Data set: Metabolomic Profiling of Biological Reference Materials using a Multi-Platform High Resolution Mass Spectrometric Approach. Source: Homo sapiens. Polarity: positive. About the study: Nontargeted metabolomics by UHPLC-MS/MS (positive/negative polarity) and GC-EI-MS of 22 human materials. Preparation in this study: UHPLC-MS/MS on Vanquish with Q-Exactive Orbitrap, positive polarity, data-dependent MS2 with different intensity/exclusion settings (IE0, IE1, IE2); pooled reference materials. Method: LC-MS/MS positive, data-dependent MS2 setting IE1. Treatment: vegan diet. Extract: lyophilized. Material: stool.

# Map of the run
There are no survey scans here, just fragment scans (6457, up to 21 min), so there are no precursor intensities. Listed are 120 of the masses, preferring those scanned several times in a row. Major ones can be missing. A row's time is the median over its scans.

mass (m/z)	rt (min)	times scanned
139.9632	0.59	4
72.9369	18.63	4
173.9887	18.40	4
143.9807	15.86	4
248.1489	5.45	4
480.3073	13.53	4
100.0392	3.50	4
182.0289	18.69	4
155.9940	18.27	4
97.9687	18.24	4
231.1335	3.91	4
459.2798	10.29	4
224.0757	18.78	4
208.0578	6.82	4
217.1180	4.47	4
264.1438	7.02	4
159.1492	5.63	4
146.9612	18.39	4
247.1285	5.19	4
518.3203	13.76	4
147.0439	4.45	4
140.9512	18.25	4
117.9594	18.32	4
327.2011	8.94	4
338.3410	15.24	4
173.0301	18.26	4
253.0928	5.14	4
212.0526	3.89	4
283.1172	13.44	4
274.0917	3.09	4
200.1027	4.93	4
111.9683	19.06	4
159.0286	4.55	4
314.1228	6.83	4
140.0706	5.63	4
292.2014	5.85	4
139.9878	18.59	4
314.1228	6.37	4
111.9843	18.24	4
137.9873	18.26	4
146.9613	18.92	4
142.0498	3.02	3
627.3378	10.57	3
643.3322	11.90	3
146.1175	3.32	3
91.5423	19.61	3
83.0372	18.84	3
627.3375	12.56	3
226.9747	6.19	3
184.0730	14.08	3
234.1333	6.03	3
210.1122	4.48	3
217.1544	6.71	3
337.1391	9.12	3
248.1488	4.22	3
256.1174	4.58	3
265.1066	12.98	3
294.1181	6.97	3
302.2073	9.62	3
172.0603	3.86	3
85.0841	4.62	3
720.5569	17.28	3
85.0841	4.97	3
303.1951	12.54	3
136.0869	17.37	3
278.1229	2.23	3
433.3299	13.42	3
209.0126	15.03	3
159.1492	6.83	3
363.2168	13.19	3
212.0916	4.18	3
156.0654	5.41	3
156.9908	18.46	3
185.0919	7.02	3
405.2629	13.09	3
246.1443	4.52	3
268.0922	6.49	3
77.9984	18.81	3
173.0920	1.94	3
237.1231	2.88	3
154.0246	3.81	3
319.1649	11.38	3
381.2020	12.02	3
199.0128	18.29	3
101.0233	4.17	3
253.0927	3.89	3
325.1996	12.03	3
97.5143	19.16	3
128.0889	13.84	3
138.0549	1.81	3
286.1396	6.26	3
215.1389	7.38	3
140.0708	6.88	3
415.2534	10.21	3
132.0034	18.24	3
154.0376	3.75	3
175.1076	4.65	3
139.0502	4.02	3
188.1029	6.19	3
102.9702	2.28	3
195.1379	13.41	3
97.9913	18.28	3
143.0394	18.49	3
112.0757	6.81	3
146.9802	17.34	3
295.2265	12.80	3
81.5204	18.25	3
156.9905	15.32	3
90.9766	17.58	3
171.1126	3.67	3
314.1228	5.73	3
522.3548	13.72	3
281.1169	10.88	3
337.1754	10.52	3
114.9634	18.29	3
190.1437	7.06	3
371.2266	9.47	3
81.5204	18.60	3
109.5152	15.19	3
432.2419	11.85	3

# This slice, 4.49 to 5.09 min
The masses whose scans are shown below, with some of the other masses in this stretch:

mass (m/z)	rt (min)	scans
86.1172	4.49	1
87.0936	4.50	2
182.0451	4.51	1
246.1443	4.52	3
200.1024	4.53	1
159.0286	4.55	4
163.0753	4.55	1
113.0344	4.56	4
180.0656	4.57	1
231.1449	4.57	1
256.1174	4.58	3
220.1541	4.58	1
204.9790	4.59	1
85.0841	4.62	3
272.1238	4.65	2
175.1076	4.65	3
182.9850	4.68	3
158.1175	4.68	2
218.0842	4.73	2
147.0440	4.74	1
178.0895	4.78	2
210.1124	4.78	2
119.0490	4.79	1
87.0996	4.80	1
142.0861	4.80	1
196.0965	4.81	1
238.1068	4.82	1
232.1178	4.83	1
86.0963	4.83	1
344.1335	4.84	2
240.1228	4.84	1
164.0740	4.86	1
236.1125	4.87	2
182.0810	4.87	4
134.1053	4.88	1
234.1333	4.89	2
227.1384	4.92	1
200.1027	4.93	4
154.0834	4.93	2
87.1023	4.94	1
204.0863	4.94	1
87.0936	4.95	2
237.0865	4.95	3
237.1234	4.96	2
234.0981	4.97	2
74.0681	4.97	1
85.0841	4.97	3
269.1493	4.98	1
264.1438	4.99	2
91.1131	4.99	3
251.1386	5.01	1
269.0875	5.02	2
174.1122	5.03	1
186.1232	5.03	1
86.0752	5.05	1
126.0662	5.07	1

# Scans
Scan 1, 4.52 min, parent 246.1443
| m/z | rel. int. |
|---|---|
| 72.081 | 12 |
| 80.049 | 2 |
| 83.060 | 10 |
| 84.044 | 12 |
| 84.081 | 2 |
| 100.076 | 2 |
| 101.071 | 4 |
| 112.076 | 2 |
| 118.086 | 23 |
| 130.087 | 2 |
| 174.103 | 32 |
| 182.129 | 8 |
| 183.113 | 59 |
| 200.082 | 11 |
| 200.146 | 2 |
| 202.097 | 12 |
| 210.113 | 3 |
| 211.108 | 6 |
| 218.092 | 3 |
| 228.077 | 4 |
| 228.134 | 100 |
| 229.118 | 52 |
Ion C10H20N3O4+, likely [M+H]+ of C10H19N3O4; structure open.
Structure candidates for C10H19N3O4 [M+H]+, most likely first: Glutaminyl-Valine, CC(C)C(NC(=O)C(N)CCC(N)=O)C(=O)O 24%; not listed 76%
Peak formulas, by exact mass: 72.081 C4H10N+ loss of C6H10N2O4; 83.060 C4H7N2+ loss of C6H13NO4; 84.044 C4H6NO+ loss of C6H14N2O3; 101.071 C4H9N2O+ loss of C6H11NO3; 118.086 C5H12NO2+ loss of C5H8N2O2; 174.103 C10H12N3+; 182.129 C9H16N3O+ loss of CH2O2 + H2O; 183.113 C9H15N2O2+ loss of CH5NO2; 211.108 C10H15N2O3+ loss of H2O + NH3; 228.134 C10H18N3O3+ loss of H2O; 229.118 C10H17N2O4+ loss of NH3

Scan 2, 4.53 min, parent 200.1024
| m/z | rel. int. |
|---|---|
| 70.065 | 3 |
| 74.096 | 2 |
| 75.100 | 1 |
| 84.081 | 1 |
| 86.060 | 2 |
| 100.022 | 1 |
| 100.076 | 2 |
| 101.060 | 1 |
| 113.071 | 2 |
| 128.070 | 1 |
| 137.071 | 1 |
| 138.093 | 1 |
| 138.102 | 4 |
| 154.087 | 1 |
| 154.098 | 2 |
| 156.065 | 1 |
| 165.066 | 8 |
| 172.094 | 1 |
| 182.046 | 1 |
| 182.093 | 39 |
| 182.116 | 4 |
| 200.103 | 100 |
Ion C8H14N3O3+, likely [M+H]+ of C8H13N3O3; structure open.
Peak formulas, by exact mass: 70.065 C4H8N+ loss of C4H6N2O3; 74.096 C4H12N+ loss of C4H2N2O3; 100.076 C5H10NO+ loss of C3H4N2O2; 113.071 C5H9N2O+ loss of C3H5NO2; 138.102 C7H12N3+ loss of CH2O3; 154.098 C7H12N3O+ loss of CH2O2; 165.066 C8H9N2O2+ loss of H2O + NH3; 182.093 C8H12N3O2+ loss of H2O; 200.103 precursor

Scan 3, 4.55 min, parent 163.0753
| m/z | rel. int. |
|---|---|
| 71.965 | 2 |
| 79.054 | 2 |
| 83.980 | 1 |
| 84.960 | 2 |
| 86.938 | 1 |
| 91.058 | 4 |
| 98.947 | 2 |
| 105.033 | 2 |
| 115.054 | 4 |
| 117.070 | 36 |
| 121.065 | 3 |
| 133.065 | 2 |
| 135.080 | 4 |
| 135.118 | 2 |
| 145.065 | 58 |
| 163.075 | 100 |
Composition C10H11O2+; not identified further.
Peak formulas, by exact mass: 115.054 C9H7+ loss of CH4O2; 117.070 C9H9+ loss of CH2O2; 121.065 C8H9O+ loss of C2H2O; 135.080 C9H11O+ loss of CO; 145.065 C10H9O+ loss of H2O; 163.075 precursor

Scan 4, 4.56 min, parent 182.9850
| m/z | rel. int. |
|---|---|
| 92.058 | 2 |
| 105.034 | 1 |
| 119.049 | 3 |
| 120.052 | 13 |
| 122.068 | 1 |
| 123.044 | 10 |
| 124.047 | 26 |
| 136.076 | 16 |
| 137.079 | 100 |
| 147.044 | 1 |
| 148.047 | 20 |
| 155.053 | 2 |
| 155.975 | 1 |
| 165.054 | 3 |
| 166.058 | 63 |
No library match. No formula scored well.

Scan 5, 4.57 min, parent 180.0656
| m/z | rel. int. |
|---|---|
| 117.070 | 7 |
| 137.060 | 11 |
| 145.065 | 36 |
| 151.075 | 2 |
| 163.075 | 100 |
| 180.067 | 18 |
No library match. No formula scored well. Neutral losses: HNCO to 137.060. Fragments with one fitting formula: 117.070 C9H9+.

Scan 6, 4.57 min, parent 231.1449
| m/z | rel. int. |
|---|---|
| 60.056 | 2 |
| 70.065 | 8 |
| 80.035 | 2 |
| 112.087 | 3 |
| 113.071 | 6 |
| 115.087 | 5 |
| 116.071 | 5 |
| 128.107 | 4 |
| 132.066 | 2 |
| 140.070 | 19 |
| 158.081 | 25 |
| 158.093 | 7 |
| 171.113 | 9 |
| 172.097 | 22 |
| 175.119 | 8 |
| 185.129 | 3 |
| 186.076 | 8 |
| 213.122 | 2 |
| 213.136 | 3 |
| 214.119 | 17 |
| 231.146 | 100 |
Ion C9H19N4O3+, likely [M+H]+ of C9H18N4O3; structure open. Likely class: Carboxylic acids and derivatives.
Peak formulas, by exact mass: 70.065 C4H8N+ loss of C5H11N3O3; 80.035 CH6NO3+ loss of C8H13N3; 112.087 C5H10N3+ loss of C4H9NO3; 113.071 C5H9N2O+ loss of C4H10N2O2; 115.087 C5H11N2O+ loss of C4H8N2O2; 116.071 C5H10NO2+ loss of C4H9N3O; 128.107 C7H14NO+ loss of C2H5N3O2; 132.066 C5H10NO3+ loss of C4H9N3; 140.070 C7H10NO2+ loss of C2H9N3O; 158.081 C7H12NO3+ loss of C2H7N3; 158.093 C6H12N3O2+ loss of C3H7NO; 171.113 C8H15N2O2+ loss of CH4N2O; 172.097 C8H14NO3+ loss of CH5N3; 175.119 C6H15N4O2+ loss of C3H4O; 214.119 C9H16N3O3+ loss of NH3; 231.146 precursor

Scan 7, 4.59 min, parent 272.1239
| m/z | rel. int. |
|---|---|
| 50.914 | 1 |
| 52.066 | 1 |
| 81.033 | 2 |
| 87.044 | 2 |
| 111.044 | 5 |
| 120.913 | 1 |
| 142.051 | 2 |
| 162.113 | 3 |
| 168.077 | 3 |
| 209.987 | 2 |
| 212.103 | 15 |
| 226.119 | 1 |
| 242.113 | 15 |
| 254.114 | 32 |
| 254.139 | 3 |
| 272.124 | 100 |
Ion C11H18N3O5+, likely [M+H]+ of C11H17N3O5; structure open.
Peak formulas, by exact mass: 81.033 C5H5O+ loss of C6H13N3O4; 87.044 C4H7O2+ loss of C7H11N3O3; 111.044 C6H7O2+ loss of C5H11N3O3; 162.113 C7H16NO3+ loss of C4H2N2O2; 168.077 C7H10N3O2+ loss of C4H8O3; 212.103 C9H14N3O3+ loss of C2H4O2; 226.119 C10H16N3O3+ loss of CH2O2; 242.113 C10H16N3O4+ loss of CH2O; 254.114 C11H16N3O4+ loss of H2O; 272.124 precursor

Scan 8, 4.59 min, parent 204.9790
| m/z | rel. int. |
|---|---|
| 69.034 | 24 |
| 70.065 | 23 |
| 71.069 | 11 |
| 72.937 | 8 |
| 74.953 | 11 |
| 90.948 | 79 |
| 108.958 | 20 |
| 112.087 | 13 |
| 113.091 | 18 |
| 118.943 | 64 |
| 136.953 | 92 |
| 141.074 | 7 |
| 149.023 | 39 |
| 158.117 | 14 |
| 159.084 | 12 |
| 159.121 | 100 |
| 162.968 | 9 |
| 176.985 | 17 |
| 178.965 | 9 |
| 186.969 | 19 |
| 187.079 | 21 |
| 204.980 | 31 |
Likely iron adduct ion: FeC5H9O5+.

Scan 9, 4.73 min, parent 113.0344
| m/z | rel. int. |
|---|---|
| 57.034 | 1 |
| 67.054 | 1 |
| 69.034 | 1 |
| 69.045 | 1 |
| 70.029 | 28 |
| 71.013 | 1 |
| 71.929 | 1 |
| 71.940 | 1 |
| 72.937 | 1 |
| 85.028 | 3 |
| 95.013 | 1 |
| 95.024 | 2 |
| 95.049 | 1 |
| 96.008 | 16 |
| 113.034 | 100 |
Composition C4H5N2O2+; not identified further.
Peak formulas, by exact mass: 70.029 C3H4NO+ loss of HNCO; 71.013 C3H3O2+ loss of CH2N2; 95.024 C4H3N2O+ loss of H2O; 96.008 C4H2NO2+ loss of NH3; 113.034 precursor

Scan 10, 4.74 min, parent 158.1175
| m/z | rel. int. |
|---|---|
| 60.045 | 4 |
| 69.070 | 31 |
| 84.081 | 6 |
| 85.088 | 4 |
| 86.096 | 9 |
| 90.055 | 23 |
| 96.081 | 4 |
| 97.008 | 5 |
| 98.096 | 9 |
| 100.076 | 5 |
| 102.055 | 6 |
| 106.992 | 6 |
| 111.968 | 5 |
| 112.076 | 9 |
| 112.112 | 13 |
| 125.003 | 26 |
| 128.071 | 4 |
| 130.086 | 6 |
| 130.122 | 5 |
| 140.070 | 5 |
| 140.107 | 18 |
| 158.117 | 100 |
Composition C8H16NO2+; not identified further.
Peak formulas, by exact mass: 60.045 C2H6NO+ loss of C6H10O; 69.070 C5H9+ loss of C3H7NO2; 84.081 C5H10N+ loss of C3H6O2; 86.096 C5H12N+ loss of C3H4O2; 90.055 C3H8NO2+ loss of C5H8; 96.081 C6H10N+ loss of C2H6O2; 98.096 C6H12N+ loss of C2H4O2; 100.076 C5H10NO+ loss of C3H6O; 102.055 C4H8NO2+ loss of C4H8; 112.076 C6H10NO+ loss of C2H6O; 112.112 C7H14N+ loss of CH2O2; 128.071 C6H10NO2+ loss of C2H6; 130.086 C6H12NO2+ loss of C2H4; 130.122 C7H16NO+ loss of CO; 140.107 C8H14NO+ loss of H2O; 158.117 precursor

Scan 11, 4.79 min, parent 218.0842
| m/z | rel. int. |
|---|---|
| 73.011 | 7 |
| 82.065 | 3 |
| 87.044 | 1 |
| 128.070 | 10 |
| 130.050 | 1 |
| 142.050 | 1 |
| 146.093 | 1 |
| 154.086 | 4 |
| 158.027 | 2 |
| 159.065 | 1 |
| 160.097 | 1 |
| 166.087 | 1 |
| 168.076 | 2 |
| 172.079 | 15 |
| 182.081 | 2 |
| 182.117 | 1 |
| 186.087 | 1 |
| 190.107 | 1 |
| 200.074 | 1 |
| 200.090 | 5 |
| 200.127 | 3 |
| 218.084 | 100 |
Ion C9H16NO3S+, likely [M+H]+ of C9H15NO3S; structure open.
Peak formulas, by exact mass: 73.011 C3H5S+ loss of C6H11NO3; 82.065 C5H8N+ loss of C4H8O3S; 87.044 C4H7O2+ loss of C5H9NOS; 128.070 C6H10NO2+ loss of C3H6OS; 130.050 C5H8NO3+ loss of C4H8S; 142.050 C6H8NO3+ loss of C3H8S; 154.086 C8H12NO2+ loss of CH4OS; 158.027 C6H8NO2S+ loss of C3H8O; 160.097 C7H14NO3+ loss of C2H2S; 166.087 C9H12NO2+; 172.079 C8H14NOS+ loss of CH2O2; 182.081 C9H12NO3+; 200.074 C9H14NO2S+ loss of H2O; 218.084 precursor

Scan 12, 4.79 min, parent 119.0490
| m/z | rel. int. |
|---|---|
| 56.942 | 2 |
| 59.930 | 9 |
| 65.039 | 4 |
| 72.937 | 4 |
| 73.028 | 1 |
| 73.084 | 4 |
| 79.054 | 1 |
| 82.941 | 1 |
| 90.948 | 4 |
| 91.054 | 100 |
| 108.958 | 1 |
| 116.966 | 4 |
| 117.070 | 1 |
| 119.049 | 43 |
Composition C8H7O+; not identified further. May be an in-source fragment.
Peak formulas, by exact mass: 91.054 C7H7+ loss of CO; 119.049 precursor

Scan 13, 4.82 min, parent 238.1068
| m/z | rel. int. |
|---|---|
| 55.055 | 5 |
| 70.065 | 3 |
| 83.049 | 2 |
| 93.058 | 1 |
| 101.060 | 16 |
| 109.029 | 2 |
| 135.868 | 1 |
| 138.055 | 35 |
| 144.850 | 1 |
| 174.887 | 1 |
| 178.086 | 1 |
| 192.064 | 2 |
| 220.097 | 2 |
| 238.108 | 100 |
Composition C12H16NO4+; not identified further.
Structure candidates for C12H16NO4 [M]+, most likely first: COC(=O)c1ccc[n+](CCCCC(=O)O)c1 (in silico) 19%; COC(=O)c1cccc[n+]1CCCCC(=O)O (in silico) 4%; not listed 77%
Peak formulas, by exact mass: 55.055 C4H7+ loss of C8H9NO4; 70.065 C4H8N+ loss of C8H8O4; 83.049 C5H7O+ loss of C7H9NO3; 101.060 C5H9O2+ loss of C7H7NO2; 109.029 C6H5O2+ loss of C6H11NO2; 138.055 C7H8NO2+ loss of C5H8O2; 220.097 C12H14NO3+ loss of H2O; 238.108 precursor

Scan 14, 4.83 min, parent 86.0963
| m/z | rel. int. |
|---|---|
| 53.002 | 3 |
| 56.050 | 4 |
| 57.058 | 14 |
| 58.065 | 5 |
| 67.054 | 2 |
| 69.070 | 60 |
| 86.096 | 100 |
Composition C5H12N+; not identified further.
Peak formulas, by exact mass: 56.050 C3H6N+ loss of C2H6; 58.065 C3H8N+ loss of C2H4; 69.070 C5H9+ loss of NH3; 86.096 precursor

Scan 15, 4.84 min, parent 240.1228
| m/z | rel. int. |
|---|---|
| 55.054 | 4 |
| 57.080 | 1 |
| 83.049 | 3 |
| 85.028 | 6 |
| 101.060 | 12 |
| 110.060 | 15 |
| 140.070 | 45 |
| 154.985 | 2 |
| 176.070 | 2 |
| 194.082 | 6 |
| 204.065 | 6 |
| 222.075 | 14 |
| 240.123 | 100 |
Best ion formula, uncertain: C12H18NO4+.
Peak formulas, by exact mass: 55.054 C4H7+ loss of C8H11NO4; 83.049 C5H7O+ loss of C7H11NO3; 85.028 C4H5O2+ loss of C8H13NO2; 101.060 C5H9O2+ loss of C7H9NO2; 110.060 C6H8NO+ loss of C6H10O3; 140.070 C7H10NO2+ loss of C5H8O2; 176.070 C10H10NO2+; 194.082 C10H12NO3+ loss of C2H6O; 240.123 precursor

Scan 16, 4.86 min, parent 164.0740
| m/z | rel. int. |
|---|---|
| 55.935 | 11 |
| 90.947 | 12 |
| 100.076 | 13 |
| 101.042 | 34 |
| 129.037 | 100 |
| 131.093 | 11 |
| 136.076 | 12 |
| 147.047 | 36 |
Composition C6H14NO2S+; not identified further.
Peak formulas, by exact mass: 100.076 C5H10NO+ loss of CH4OS; 101.042 C5H9S+ loss of CH5NO2; 129.037 C6H9OS+ loss of H2O + NH3; 147.047 C6H11O2S+ loss of NH3

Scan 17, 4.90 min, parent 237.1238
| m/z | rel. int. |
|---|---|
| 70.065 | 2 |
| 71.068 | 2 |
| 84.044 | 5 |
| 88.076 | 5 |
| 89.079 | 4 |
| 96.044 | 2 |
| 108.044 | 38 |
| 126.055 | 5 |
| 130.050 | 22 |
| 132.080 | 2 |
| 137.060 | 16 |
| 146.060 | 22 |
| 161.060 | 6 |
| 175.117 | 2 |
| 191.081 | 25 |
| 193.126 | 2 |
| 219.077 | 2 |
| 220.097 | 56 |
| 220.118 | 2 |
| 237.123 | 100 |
Composition C12H17N2O3+; not identified further.
Peak formulas, by exact mass: 70.065 C4H8N+ loss of C8H9NO3; 84.044 C4H6NO+ loss of C8H11NO2; 88.076 C4H10NO+ loss of C8H7NO2; 96.044 C5H6NO+ loss of C7H11NO2; 108.044 C6H6NO+ loss of C6H11NO2; 126.055 C6H8NO2+ loss of C6H9NO; 130.050 C5H8NO3+ loss of C7H9N; 137.060 C8H9O2+ loss of C4H8N2O; 146.060 C9H8NO+ loss of C3H9NO2; 161.060 C10H9O2+ loss of C2H8N2O; 191.081 C10H11N2O2+ loss of C2H6O; 220.097 C12H14NO3+ loss of NH3; 237.123 precursor

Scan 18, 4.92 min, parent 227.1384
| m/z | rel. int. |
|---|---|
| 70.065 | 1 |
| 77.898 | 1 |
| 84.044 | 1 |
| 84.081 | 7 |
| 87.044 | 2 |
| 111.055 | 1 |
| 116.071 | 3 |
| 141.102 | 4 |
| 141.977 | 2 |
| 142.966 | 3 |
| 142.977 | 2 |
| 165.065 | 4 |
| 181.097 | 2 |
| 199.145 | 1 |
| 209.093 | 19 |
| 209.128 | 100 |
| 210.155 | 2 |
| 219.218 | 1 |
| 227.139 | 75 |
Ion C11H19N2O3+, likely [M+H]+ of C11H18N2O3; structure open.
Peak formulas, by exact mass: 84.081 C5H10N+ loss of C6H9NO3; 209.128 C11H17N2O2+ loss of H2O; 227.139 precursor

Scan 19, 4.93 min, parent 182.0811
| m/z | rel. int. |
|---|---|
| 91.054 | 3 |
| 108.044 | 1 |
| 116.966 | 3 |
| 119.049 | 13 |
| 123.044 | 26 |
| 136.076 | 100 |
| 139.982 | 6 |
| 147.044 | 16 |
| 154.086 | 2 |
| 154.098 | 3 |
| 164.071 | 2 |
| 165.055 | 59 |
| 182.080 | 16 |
C9H11NO3, seen as [M+H]+. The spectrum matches Tyrosine, NC(Cc1ccc(O)cc1)C(=O)O (MSI level 2).
Peak formulas, by exact mass: 91.054 C7H7+ loss of C2H5NO3; 119.049 C8H7O+ loss of CH5NO2; 123.044 C7H7O2+ loss of C2H5NO; 136.076 C8H10NO+ loss of CH2O2; 147.044 C9H7O2+ loss of H2O + NH3; 165.055 C9H9O3+ loss of NH3; 182.080 precursor

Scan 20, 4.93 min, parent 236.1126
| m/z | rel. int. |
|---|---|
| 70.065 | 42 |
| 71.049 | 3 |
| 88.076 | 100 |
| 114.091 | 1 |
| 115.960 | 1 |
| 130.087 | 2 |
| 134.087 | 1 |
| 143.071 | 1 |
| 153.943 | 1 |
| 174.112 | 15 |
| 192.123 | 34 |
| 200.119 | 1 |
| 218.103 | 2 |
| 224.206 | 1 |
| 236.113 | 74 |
Composition C9H18NO6+; not identified further.
Peak formulas, by exact mass: 70.065 C4H8N+ loss of C5H10O6; 88.076 C4H10NO+ loss of C5H8O5; 174.112 C8H16NO3+ loss of CH2O3; 192.123 C8H18NO4+ loss of CO2; 236.113 precursor

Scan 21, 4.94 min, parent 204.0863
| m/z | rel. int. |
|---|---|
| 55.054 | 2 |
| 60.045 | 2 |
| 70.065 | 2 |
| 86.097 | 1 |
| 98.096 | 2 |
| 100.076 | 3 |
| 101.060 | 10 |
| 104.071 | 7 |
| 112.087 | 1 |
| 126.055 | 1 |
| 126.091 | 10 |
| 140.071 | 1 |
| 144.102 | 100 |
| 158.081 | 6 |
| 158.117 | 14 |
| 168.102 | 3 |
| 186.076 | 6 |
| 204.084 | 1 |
Composition C8H14NO5+; not identified further.
Peak formulas, by exact mass: 101.060 C5H9O2+ loss of C3H5NO3; 104.071 C4H10NO2+ loss of C4H4O3; 126.091 C7H12NO+ loss of CH2O4; 158.081 C7H12NO3+ loss of CH2O2; 186.076 C8H12NO4+ loss of H2O

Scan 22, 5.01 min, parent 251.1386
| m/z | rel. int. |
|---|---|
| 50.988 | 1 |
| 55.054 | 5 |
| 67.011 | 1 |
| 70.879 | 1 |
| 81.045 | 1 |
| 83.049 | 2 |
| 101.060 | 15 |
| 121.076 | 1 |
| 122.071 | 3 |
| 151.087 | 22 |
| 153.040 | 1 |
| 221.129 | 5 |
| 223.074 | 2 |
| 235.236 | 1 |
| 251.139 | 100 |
Composition C13H19N2O3+; not identified further. Another ion of the same compound would help confirm this.
Peak formulas, by exact mass: 55.054 C4H7+ loss of C9H12N2O3; 81.045 C4H5N2+ loss of C9H14O3; 83.049 C5H7O+ loss of C8H12N2O2; 101.060 C5H9O2+ loss of C8H10N2O; 121.076 C7H9N2+ loss of C6H10O3; 151.087 C8H11N2O+ loss of C5H8O2; 221.129 C12H17N2O2+ loss of CH2O; 251.139 precursor

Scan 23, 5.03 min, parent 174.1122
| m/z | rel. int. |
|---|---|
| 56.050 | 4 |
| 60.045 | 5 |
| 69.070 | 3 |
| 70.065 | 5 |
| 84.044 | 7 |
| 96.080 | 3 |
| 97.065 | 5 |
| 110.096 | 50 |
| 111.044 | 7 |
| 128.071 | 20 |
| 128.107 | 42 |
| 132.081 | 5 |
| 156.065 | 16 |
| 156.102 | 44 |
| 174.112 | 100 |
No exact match. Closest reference: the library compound, CC(O)CNC(C)C(=O)O ([M+H]+ 148.0968), shifted by +26.0157 (+C2H2). Formula C8H15NO3, [M+H]+. Most simply C2H2 more (two carbons and a double bond), position undetermined. The scaffold is a hypothesis.
Peak formulas, by exact mass: 70.065 C4H8N+ loss of C4H8O3; 84.044 C4H6NO+ loss of C4H10O2; 96.080 C6H10N+ loss of C2H6O3; 110.096 C7H12N+ loss of CH2O2 + H2O; 128.071 C6H10NO2+ loss of C2H6O; 128.107 C7H14NO+ loss of CH2O2; 156.102 C8H14NO2+ loss of H2O; 174.112 precursor

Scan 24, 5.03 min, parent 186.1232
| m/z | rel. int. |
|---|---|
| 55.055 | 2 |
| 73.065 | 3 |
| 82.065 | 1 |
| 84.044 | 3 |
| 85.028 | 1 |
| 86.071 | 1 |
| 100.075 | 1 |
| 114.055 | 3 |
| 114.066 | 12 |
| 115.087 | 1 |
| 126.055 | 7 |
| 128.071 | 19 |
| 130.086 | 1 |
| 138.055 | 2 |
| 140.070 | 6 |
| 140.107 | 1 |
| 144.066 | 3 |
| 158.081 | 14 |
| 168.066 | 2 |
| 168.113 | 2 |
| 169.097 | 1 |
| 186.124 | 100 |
Composition C8H16N3O2+; not identified further.
Peak formulas, by exact mass: 55.055 C4H7+ loss of C4H9N3O2; 73.065 C4H9O+ loss of C4H7N3O; 82.065 C5H8N+ loss of C3H8N2O2; 84.044 C4H6NO+ loss of C4H10N2O; 85.028 C4H5O2+ loss of C4H11N3; 86.071 C3H8N3+ loss of C5H8O2; 100.075 C5H10NO+ loss of C3H6N2O; 114.055 C5H8NO2+ loss of C3H8N2; 114.066 C4H8N3O+ loss of C4H8O; 115.087 C5H11N2O+ loss of C3H5NO; 126.055 C6H8NO2+ loss of C2H8N2; 128.071 C6H10NO2+ loss of C2H6N2; 130.086 C6H12NO2+ loss of C2H4N2; 140.070 C7H10NO2+ loss of CH6N2; 168.113 C8H14N3O+ loss of H2O; 169.097 C8H13N2O2+ loss of NH3; 186.124 precursor

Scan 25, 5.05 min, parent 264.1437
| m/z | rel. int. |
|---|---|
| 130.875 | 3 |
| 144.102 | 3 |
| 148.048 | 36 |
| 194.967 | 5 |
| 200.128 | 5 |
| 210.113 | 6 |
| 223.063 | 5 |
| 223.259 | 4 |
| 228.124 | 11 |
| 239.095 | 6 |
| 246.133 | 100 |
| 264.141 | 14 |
Best ion formula, uncertain: C11H22NO6+.
Peak formulas, by exact mass: 200.128 C10H18NO3+ loss of CH2O2 + H2O; 210.113 C11H16NO3+ loss of 3 H2O; 228.124 C11H18NO4+ loss of 2 H2O; 246.133 C11H20NO5+ loss of H2O

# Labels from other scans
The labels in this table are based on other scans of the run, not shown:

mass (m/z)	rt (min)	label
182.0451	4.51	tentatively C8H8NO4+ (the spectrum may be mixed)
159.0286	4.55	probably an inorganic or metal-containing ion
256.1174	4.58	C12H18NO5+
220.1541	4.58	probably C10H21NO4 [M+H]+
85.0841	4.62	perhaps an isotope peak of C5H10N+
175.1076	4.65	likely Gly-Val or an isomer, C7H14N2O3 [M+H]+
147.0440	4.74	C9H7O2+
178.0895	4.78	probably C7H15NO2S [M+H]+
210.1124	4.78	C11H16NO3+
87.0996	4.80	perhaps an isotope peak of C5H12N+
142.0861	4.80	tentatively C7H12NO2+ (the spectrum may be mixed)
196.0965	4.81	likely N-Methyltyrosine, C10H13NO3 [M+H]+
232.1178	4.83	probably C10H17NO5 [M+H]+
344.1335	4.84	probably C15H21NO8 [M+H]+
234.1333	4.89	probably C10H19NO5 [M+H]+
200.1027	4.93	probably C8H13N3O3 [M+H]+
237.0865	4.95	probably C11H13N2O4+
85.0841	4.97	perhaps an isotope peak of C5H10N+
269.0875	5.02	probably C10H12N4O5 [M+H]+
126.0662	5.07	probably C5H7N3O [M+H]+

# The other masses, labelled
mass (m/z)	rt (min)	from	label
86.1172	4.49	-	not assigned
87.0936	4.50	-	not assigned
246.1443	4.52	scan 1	probably C10H19N3O4 [M+H]+
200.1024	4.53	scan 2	probably C8H13N3O3 [M+H]+
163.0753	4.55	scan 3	C10H11O2+
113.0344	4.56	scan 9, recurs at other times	C4H5N2O2+ (perhaps background, or a peak's tail)
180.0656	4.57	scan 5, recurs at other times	not assigned (perhaps background, or a peak's tail)
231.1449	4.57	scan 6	probably C9H18N4O3 [M+H]+
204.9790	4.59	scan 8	probably an iron adduct ion
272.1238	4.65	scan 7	probably C11H17N3O5 [M+H]+
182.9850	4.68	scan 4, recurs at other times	not assigned (perhaps background, or a peak's tail)
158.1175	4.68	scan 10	C8H16NO2+
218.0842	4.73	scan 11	probably C9H15NO3S [M+H]+
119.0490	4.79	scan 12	C8H7O+
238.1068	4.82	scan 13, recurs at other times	C12H16NO4+ (perhaps background, or a peak's tail)
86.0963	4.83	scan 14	C5H12N+
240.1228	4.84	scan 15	tentatively C12H18NO4+
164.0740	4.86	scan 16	C6H14NO2S+
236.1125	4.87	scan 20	C9H18NO6+
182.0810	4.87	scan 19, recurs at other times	putatively Tyrosine, C9H11NO3 [M+H]+ (perhaps background, or a peak's tail)
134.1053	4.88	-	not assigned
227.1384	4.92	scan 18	probably C11H18N2O3 [M+H]+
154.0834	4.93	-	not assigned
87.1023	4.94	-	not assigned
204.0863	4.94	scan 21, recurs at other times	C8H14NO5+ (perhaps background, or a peak's tail)
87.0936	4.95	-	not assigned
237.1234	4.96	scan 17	C12H17N2O3+
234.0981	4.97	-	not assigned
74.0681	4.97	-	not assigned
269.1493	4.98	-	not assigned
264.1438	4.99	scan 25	tentatively C11H22NO6+
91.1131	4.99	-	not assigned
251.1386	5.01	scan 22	probably C13H19N2O3+
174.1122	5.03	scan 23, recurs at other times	probably C8H15NO3 [M+H]+ (perhaps background, or a peak's tail)
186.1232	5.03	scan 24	C8H16N3O2+
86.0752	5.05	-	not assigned